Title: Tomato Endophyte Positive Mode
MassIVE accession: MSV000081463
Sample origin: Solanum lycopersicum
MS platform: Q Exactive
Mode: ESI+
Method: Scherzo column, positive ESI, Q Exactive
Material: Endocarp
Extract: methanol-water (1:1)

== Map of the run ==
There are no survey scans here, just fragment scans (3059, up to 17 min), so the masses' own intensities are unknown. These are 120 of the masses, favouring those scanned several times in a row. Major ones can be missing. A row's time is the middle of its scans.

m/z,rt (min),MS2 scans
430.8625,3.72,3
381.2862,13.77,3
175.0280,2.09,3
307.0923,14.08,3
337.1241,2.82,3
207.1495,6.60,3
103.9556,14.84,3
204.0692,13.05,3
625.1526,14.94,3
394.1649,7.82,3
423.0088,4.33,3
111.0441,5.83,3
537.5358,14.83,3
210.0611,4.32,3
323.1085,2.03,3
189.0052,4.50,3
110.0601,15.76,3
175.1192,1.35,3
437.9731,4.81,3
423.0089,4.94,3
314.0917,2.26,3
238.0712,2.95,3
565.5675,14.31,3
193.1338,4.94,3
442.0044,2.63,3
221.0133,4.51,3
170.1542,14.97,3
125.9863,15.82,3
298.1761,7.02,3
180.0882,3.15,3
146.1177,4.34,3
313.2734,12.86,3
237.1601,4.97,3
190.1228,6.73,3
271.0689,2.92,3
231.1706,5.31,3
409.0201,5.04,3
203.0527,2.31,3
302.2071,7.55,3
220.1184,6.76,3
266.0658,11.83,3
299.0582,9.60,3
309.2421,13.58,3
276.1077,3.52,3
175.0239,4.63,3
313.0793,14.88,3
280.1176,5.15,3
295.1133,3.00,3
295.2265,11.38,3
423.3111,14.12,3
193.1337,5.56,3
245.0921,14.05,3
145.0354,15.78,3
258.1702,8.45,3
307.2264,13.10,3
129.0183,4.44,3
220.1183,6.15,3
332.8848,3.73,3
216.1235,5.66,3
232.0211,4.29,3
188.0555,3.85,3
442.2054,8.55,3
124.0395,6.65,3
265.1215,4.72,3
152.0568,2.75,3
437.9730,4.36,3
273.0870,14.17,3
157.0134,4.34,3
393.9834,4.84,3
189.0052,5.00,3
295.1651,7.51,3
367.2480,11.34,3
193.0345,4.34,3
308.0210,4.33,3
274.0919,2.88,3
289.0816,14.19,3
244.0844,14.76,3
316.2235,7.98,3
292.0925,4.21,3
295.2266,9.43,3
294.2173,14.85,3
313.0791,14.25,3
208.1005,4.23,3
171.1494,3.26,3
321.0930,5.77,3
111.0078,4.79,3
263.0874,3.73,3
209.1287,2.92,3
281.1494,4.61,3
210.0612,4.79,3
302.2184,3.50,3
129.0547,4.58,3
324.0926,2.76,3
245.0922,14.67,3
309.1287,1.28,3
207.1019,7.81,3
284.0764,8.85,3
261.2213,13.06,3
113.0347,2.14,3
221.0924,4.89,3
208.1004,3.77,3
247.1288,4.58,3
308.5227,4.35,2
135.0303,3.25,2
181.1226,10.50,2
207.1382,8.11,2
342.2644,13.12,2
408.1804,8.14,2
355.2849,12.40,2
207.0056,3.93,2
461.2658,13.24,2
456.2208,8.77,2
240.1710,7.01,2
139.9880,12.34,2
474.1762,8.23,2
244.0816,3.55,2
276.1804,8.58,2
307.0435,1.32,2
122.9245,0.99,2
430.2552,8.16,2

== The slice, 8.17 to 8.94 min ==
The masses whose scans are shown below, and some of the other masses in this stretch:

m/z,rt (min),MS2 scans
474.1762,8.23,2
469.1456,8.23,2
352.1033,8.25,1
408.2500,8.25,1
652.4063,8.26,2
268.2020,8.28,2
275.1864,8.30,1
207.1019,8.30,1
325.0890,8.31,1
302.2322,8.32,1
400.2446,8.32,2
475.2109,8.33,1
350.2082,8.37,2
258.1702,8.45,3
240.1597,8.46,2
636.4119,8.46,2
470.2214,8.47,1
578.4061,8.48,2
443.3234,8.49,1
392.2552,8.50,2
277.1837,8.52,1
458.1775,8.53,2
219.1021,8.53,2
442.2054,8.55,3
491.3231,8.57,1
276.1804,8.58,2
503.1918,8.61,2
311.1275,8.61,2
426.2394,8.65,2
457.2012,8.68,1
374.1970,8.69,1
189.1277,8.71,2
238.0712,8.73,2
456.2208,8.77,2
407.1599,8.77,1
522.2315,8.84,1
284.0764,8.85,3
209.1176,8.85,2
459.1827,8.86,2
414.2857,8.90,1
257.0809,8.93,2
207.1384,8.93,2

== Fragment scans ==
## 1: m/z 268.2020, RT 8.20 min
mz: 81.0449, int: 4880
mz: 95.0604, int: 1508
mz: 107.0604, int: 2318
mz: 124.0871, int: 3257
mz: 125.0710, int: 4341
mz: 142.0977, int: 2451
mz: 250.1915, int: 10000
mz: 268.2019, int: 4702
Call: Composition C14H26N3O2+; not identified further. Class: Fatty Acyls.
Peaks: 81.0449 = C4H5N2+; 95.0604 = C5H7N2+; 107.0604 = C6H7N2+; 124.0871 = C6H10N3+; 125.0710 = C6H9N2O+; 142.0977 = C6H12N3O+; 250.1915 = C14H24N3O+; 268.2019 = precursor

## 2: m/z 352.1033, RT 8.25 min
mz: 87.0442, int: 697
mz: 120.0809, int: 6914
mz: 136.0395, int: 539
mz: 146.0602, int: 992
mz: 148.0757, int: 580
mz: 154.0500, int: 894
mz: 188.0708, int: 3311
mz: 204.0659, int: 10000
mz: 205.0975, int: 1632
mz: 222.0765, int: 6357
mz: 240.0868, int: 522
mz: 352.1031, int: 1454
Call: The ion is best explained as C16H18NO8+.
Peaks: 87.0442 = C4H7O2+; 120.0809 = C8H10N+; 136.0395 = C7H6NO2+; 146.0602 = C9H8NO+; 148.0757 = C9H10NO+; 154.0500 = C7H8NO3+; 188.0708 = C11H10NO2+; 204.0659 = C11H10NO3+; 222.0765 = C11H12NO4+; 240.0868 = C11H14NO5+; 352.1031 = precursor

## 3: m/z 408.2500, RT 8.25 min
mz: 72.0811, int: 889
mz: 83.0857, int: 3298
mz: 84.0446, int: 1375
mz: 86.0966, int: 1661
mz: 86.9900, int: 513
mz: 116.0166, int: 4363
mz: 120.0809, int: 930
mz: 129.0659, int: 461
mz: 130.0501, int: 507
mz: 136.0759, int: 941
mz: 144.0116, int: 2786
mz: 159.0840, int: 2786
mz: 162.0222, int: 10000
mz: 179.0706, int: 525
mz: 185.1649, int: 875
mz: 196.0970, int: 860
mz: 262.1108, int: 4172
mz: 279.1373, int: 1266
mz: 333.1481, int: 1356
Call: Likely formula C21H33N3O5 ([M+H]+, ion C21H34N3O5+). Class: Polypeptides. This scan alone may not settle the call.
Peaks: 72.0811 = C4H10N+; 83.0857 = C6H11+; 84.0446 = C4H6NO+; 86.0966 = C5H12N+; 120.0809 = C8H10N+; 129.0659 = C5H9N2O2+; 130.0501 = C5H8NO3+; 136.0759 = C8H10NO+; 179.0706 = C10H11O3+; 185.1649 = C10H21N2O+; 196.0970 = C10H14NO3+; 279.1373 = C19H19O2+

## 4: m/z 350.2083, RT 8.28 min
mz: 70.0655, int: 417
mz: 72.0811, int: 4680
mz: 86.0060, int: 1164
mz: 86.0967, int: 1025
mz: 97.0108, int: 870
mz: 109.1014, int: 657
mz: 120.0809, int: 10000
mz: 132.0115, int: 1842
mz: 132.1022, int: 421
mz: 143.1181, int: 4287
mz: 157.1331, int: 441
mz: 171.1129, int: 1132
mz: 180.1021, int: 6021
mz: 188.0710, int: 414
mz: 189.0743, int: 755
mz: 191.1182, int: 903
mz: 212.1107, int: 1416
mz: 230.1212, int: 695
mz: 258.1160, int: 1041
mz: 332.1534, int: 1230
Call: Likely formula C18H27N3O4 ([M+H]+, ion C18H28N3O4+). Class: Polypeptides.
Peaks: 70.0655 = C4H8N+; 72.0811 = C4H10N+; 86.0967 = C5H12N+; 109.1014 = C8H13+; 120.0809 = C8H10N+; 132.1022 = C6H14NO2+; 143.1181 = C7H15N2O+; 157.1331 = C8H17N2O+; 171.1129 = C8H15N2O2+; 180.1021 = C10H14NO2+; 188.0710 = C11H10NO2+; 191.1182 = C11H15N2O+

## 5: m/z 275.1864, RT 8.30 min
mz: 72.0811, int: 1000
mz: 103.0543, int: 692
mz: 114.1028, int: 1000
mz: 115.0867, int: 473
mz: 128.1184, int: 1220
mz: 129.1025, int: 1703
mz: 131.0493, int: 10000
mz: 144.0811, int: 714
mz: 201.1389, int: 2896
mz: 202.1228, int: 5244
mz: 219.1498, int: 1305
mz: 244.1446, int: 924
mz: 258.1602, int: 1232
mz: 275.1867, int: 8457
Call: Likely formula C15H22N4O ([M+H]+, ion C15H23N4O+). Class: Cinnamic acids and derivatives.
Structure candidates for C15H22N4O [M+H]+, most likely first: CNC(=N)NCCCCNC(=O)C=Cc1ccccc1 (in silico) (0.19); not listed (0.81)
Peaks: 72.0811 = C4H10N+; 103.0543 = C8H7+; 114.1028 = C5H12N3+; 115.0867 = C5H11N2O+; 128.1184 = C6H14N3+; 129.1025 = C6H13N2O+; 131.0493 = C9H7O+; 144.0811 = C10H10N+; 201.1389 = C13H17N2+; 202.1228 = C13H16NO+; 219.1498 = C13H19N2O+; 244.1446 = C14H18N3O+; 258.1602 = C15H20N3O+; 275.1867 = precursor

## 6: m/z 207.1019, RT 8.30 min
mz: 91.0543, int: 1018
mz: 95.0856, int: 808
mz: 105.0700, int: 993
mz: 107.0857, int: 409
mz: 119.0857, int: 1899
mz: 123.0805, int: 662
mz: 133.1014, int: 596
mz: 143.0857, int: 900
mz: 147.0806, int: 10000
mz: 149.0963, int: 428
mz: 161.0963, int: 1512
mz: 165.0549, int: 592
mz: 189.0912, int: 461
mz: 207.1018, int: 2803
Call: Composition C12H15O3+; not identified further.
Peaks: 91.0543 = C7H7+; 95.0856 = C7H11+; 105.0700 = C8H9+; 107.0857 = C8H11+; 119.0857 = C9H11+; 123.0805 = C8H11O+; 133.1014 = C10H13+; 143.0857 = C11H11+; 147.0806 = C10H11O+; 149.0963 = C10H13O+; 161.0963 = C11H13O+; 165.0549 = C9H9O3+; 189.0912 = C12H13O2+; 207.1018 = precursor

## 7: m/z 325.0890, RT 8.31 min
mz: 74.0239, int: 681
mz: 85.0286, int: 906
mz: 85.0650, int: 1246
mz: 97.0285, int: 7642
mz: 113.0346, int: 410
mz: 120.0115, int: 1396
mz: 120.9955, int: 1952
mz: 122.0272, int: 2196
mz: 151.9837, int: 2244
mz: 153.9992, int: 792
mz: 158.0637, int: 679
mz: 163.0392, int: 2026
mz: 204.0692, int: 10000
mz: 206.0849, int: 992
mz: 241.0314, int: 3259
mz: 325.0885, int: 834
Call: Likely formula C11H20N2O5S2 ([M+H]+, ion C11H21N2O5S2+). Class: Carboxylic acids and derivatives.
Structure candidates for C11H20N2O5S2 [M+H]+, most likely first: CCCCC(=O)NC(CSSCC(N)C(=O)O)C(=O)O (in silico) (0.22); not listed (0.78)
Peaks: 74.0239 = C2H4NO2+; 85.0286 = C4H5O2+; 85.0650 = C5H9O+; 97.0285 = C5H5O2+; 113.0346 = C4H5N2O2+; 120.0115 = C3H6NO2S+; 120.9955 = C3H5O3S+; 122.0272 = C3H8NO2S+; 151.9837 = C3H6NO2S2+; 153.9992 = C3H8NO2S2+; 158.0637 = C7H12NOS+; 163.0392 = C9H7O3+; 204.0692 = C8H14NO3S+; 206.0849 = C8H16NO3S+; 241.0314 = C6H13N2O4S2+; 325.0885 = precursor

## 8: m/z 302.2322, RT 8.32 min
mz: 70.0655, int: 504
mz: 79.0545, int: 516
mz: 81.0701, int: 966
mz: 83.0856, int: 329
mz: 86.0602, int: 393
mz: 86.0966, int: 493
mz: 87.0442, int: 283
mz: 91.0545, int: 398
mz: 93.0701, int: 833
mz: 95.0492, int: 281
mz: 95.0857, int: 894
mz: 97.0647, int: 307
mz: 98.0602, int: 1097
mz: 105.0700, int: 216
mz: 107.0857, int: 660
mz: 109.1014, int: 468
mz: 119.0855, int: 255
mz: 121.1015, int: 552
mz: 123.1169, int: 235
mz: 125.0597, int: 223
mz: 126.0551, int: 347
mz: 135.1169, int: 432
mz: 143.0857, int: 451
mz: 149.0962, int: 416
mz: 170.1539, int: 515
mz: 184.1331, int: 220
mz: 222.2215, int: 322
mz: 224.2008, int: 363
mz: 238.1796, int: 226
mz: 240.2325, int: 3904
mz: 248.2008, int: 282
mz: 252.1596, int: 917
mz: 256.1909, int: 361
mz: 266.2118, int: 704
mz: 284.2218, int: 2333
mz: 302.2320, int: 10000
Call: Formula only (level 4): C16H31NO4, [M+H]+.
Peaks: 70.0655 = C4H8N+; 79.0545 = C6H7+; 81.0701 = C6H9+; 83.0856 = C6H11+; 86.0602 = C4H8NO+; 86.0966 = C5H12N+; 87.0442 = C4H7O2+; 91.0545 = C7H7+; 93.0701 = C7H9+; 95.0492 = C6H7O+; 95.0857 = C7H11+; 97.0647 = C6H9O+; 98.0602 = C5H8NO+; 105.0700 = C8H9+; 107.0857 = C8H11+; 109.1014 = C8H13+; 119.0855 = C9H11+; 121.1015 = C9H13+; 123.1169 = C9H15+; 125.0597 = C7H9O2+; 126.0551 = C6H8NO2+; 135.1169 = C10H15+; 143.0857 = C11H11+; 149.0962 = C10H13O+; 170.1539 = C10H20NO+; 184.1331 = C10H18NO2+; 222.2215 = C15H28N+; 224.2008 = C14H26NO+; 238.1796 = C14H24NO2+; 240.2325 = C15H30NO+; 248.2008 = C16H26NO+; 256.1909 = C14H26NO3+; 266.2118 = C16H28NO2+; 284.2218 = C16H30NO3+; 302.2320 = precursor

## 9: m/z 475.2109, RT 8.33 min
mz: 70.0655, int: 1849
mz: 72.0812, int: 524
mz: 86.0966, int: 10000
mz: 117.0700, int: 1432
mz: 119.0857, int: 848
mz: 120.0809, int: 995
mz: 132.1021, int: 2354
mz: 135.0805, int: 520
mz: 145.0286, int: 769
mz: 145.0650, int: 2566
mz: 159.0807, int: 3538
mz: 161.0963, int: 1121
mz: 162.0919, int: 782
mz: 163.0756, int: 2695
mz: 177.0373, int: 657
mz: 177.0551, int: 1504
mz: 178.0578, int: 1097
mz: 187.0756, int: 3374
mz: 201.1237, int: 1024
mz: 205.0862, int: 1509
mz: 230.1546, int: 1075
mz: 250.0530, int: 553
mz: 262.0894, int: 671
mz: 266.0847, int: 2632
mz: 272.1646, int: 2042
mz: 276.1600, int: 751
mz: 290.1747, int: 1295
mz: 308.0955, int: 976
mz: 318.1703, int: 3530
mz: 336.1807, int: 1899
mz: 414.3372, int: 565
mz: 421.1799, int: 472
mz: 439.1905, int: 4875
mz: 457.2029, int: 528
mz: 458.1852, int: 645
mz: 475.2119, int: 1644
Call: Neutral losses: 2 H2O to 439.1905. Ranked ion formulas (unconfirmed): C21H35N2O8S+, score 0.83. Assuming C21H35N2O8S+: peaks explained: 458.1852 C21H32NO8S+, 457.2029 C21H33N2O7S+, 439.1905 C21H31N2O6S+, 421.1799 C21H29N2O5S+, 336.1807 C18H26NO5+, 318.1703 C18H24NO4+, 290.1747 C17H24NO3+, 276.1600 C16H22NO3+, 272.1646 C17H22NO2+, 266.0847 C13H16NO3S+, 250.0530 C12H12NO3S+, 230.1546 C15H20NO+, 205.0862 C12H13O3+, 201.1237 C9H17N2O3+, 187.0756 C12H11O2+, 177.0551 C10H9O3+, 177.0373 C10H9OS+, 163.0756 C10H11O2+, 162.0919 C10H12NO+, 161.0963 C11H13O+, 159.0807 C11H11O+, 145.0650 C10H9O+, 145.0286 C9H5O2+, 135.0805 C9H11O+, 132.1021 C6H14NO2+, 120.0809 C8H10N+, 119.0857 C9H11+, 117.0700 C9H9+, 86.0966 C5H12N+, 72.0812 C4H10N+, 70.0655 C4H8N+.

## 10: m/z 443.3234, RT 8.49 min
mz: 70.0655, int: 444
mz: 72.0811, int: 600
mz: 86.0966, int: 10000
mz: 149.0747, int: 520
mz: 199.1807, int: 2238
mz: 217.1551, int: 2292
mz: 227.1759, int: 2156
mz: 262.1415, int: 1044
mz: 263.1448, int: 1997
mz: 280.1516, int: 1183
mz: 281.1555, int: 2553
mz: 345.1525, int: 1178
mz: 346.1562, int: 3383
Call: Likely formula C22H42N4O5 ([M+H]+, ion C22H43N4O5+). Class: Polypeptides.
Peaks: 70.0655 = C4H8N+; 72.0811 = C4H10N+; 86.0966 = C5H12N+; 199.1807 = C11H23N2O+; 217.1551 = C10H21N2O3+; 227.1759 = C12H23N2O2+

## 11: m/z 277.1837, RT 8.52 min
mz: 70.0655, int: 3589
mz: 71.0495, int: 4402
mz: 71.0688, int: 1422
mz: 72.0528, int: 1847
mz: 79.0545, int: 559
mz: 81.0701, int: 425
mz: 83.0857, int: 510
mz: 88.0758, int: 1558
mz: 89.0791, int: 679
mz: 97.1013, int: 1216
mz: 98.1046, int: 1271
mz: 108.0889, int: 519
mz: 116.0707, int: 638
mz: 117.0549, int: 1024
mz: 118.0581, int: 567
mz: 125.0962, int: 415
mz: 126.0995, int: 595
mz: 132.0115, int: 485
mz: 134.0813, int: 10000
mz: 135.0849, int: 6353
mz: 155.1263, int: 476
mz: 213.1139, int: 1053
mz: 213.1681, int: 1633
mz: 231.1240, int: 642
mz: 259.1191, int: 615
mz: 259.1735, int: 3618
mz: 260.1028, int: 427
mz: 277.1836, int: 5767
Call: Best ion formula, uncertain: C13H26NO5+. What was isolated is the M+1 isotope of that ion.

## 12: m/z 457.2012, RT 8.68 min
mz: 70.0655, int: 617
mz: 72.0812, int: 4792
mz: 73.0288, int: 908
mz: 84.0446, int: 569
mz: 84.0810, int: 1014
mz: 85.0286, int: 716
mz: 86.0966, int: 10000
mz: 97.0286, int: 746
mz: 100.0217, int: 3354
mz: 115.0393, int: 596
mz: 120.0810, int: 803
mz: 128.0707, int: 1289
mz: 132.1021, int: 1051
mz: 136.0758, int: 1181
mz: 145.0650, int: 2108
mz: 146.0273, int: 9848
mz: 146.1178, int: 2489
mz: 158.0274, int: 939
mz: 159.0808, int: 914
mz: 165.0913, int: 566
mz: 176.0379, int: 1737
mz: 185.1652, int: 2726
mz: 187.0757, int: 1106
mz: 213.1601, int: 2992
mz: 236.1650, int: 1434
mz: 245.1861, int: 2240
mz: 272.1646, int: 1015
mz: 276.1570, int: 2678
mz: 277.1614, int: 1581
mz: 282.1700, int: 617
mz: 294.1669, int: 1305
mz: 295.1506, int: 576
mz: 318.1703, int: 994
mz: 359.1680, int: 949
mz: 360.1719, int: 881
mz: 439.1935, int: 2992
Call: Ranked ion formulas (unconfirmed): C21H33N2O7S+, score 0.74. If right, neutral C21H32N2O7S, [M+H]+. Assuming C21H33N2O7S+: assigned product ions: 318.1703 C18H24NO4+, 282.1700 C15H24NO4+, 277.1614 C17H25OS+, 272.1646 C17H22NO2+, 245.1861 C12H25N2O3+, 236.1650 C14H22NO2+, 213.1601 C11H21N2O2+, 187.0757 C12H11O2+, 185.1652 C10H21N2O+, 176.0379 C6H10NO3S+, 165.0913 C10H13O2+, 159.0808 C11H11O+, 158.0274 C6H8NO2S+, 146.1178 C7H16NO2+, 146.0273 C5H8NO2S+, 145.0650 C10H9O+, 136.0758 C8H10NO+, 132.1021 C6H14NO2+, 128.0707 C6H10NO2+, 120.0810 C8H10N+, 115.0393 C5H7O3+, 100.0217 C4H6NS+, 97.0286 C5H5O2+, 86.0966 C5H12N+, 85.0286 C4H5O2+, 84.0810 C5H10N+, 84.0446 C4H6NO+, 73.0288 C3H5O2+, 72.0812 C4H10N+, 70.0655 C4H8N+.

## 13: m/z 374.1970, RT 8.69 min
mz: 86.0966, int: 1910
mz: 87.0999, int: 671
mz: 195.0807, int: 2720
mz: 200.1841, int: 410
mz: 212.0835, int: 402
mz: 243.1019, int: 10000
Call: Best ion formula, uncertain: C21H28NO5+.
Peaks: 86.0966 = C5H12N+; 195.0807 = C14H11O+; 243.1019 = C15H15O3+

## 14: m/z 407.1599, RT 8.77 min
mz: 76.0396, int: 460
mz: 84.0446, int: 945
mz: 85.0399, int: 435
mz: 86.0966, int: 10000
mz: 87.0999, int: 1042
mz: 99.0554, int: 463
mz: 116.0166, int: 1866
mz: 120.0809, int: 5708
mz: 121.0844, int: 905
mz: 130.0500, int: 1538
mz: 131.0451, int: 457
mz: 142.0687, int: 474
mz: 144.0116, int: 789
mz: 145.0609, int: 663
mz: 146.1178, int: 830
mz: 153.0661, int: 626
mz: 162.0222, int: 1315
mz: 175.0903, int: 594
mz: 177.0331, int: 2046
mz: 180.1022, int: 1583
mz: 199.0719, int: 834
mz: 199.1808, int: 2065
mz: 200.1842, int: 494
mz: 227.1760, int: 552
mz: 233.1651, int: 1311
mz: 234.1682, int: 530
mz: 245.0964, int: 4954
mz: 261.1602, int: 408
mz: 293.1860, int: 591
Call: Low-mass fragments fit 153.0661 C7H9N2O2+, 146.1178 C7H16NO2+, 145.0609 C5H9N2O3+, 130.0500 C5H8NO3+, 120.0809 C8H10N+, 86.0966 C5H12N+, 84.0446 C4H6NO+. Commonly read as 120.0809 (phenylalanine immonium), 86.0966 (leucine or isoleucine immonium), though other structures fit. Ranked ion formulas (unconfirmed): C15H27N4O7S+, score 0.25.

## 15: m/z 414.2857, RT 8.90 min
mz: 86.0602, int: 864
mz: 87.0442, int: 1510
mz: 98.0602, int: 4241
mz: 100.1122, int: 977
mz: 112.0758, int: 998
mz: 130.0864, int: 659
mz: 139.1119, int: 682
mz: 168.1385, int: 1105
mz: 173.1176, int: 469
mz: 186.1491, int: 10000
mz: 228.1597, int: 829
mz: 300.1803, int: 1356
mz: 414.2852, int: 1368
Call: Likely formula C22H39NO6 ([M+H]+, ion C22H40NO6+).
Peaks: 86.0602 = C4H8NO+; 87.0442 = C4H7O2+; 98.0602 = C5H8NO+; 100.1122 = C6H14N+; 112.0758 = C6H10NO+; 130.0864 = C6H12NO2+; 139.1119 = C9H15O+; 168.1385 = C10H18NO+; 173.1176 = C9H17O3+; 186.1491 = C10H20NO2+; 228.1597 = C12H22NO3+; 300.1803 = C15H26NO5+; 414.2852 = precursor

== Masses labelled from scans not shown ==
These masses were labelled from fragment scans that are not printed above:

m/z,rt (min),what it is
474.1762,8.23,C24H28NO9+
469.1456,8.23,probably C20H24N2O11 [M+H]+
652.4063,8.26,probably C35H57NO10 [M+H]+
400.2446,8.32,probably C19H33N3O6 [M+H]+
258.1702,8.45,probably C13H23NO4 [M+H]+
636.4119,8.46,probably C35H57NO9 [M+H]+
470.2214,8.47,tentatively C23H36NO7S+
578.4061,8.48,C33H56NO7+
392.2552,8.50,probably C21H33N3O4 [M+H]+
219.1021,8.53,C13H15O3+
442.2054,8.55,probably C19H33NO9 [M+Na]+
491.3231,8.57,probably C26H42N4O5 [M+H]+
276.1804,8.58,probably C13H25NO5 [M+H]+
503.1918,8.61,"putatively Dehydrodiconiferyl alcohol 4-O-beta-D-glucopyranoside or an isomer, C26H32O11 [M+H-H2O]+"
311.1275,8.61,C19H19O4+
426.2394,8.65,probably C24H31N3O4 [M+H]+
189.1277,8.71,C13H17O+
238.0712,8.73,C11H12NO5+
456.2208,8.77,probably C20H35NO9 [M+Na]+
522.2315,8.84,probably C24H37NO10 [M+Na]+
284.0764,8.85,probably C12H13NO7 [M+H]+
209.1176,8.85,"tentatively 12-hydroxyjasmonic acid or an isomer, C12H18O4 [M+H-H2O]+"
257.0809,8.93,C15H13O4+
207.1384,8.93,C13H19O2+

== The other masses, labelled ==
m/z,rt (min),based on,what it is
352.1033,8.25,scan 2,C16H18NO8+
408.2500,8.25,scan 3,probably C21H33N3O5 [M+H]+
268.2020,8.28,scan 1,C14H26N3O2+
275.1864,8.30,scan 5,probably C15H22N4O [M+H]+
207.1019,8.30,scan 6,C12H15O3+
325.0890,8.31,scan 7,probably C11H20N2O5S2 [M+H]+
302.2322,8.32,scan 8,probably C16H31NO4 [M+H]+
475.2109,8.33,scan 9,unknown
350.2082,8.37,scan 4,probably C18H27N3O4 [M+H]+
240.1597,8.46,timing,probably [M+H-H2O]+ of the molecule that gives 258.1702 (C13H23NO4)
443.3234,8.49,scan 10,probably C22H42N4O5 [M+H]+
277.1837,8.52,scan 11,perhaps an isotope peak of C13H26NO5+
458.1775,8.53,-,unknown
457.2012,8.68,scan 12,unknown
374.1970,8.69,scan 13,tentatively C21H28NO5+
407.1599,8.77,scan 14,unknown
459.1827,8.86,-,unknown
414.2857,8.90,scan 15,probably C22H39NO6 [M+H]+

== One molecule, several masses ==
- At 8.45 min, 2 masses probably come from one molecule, C13H23NO4: 258.1702 [M+H]+ and 240.1597 [M+H-H2O]+.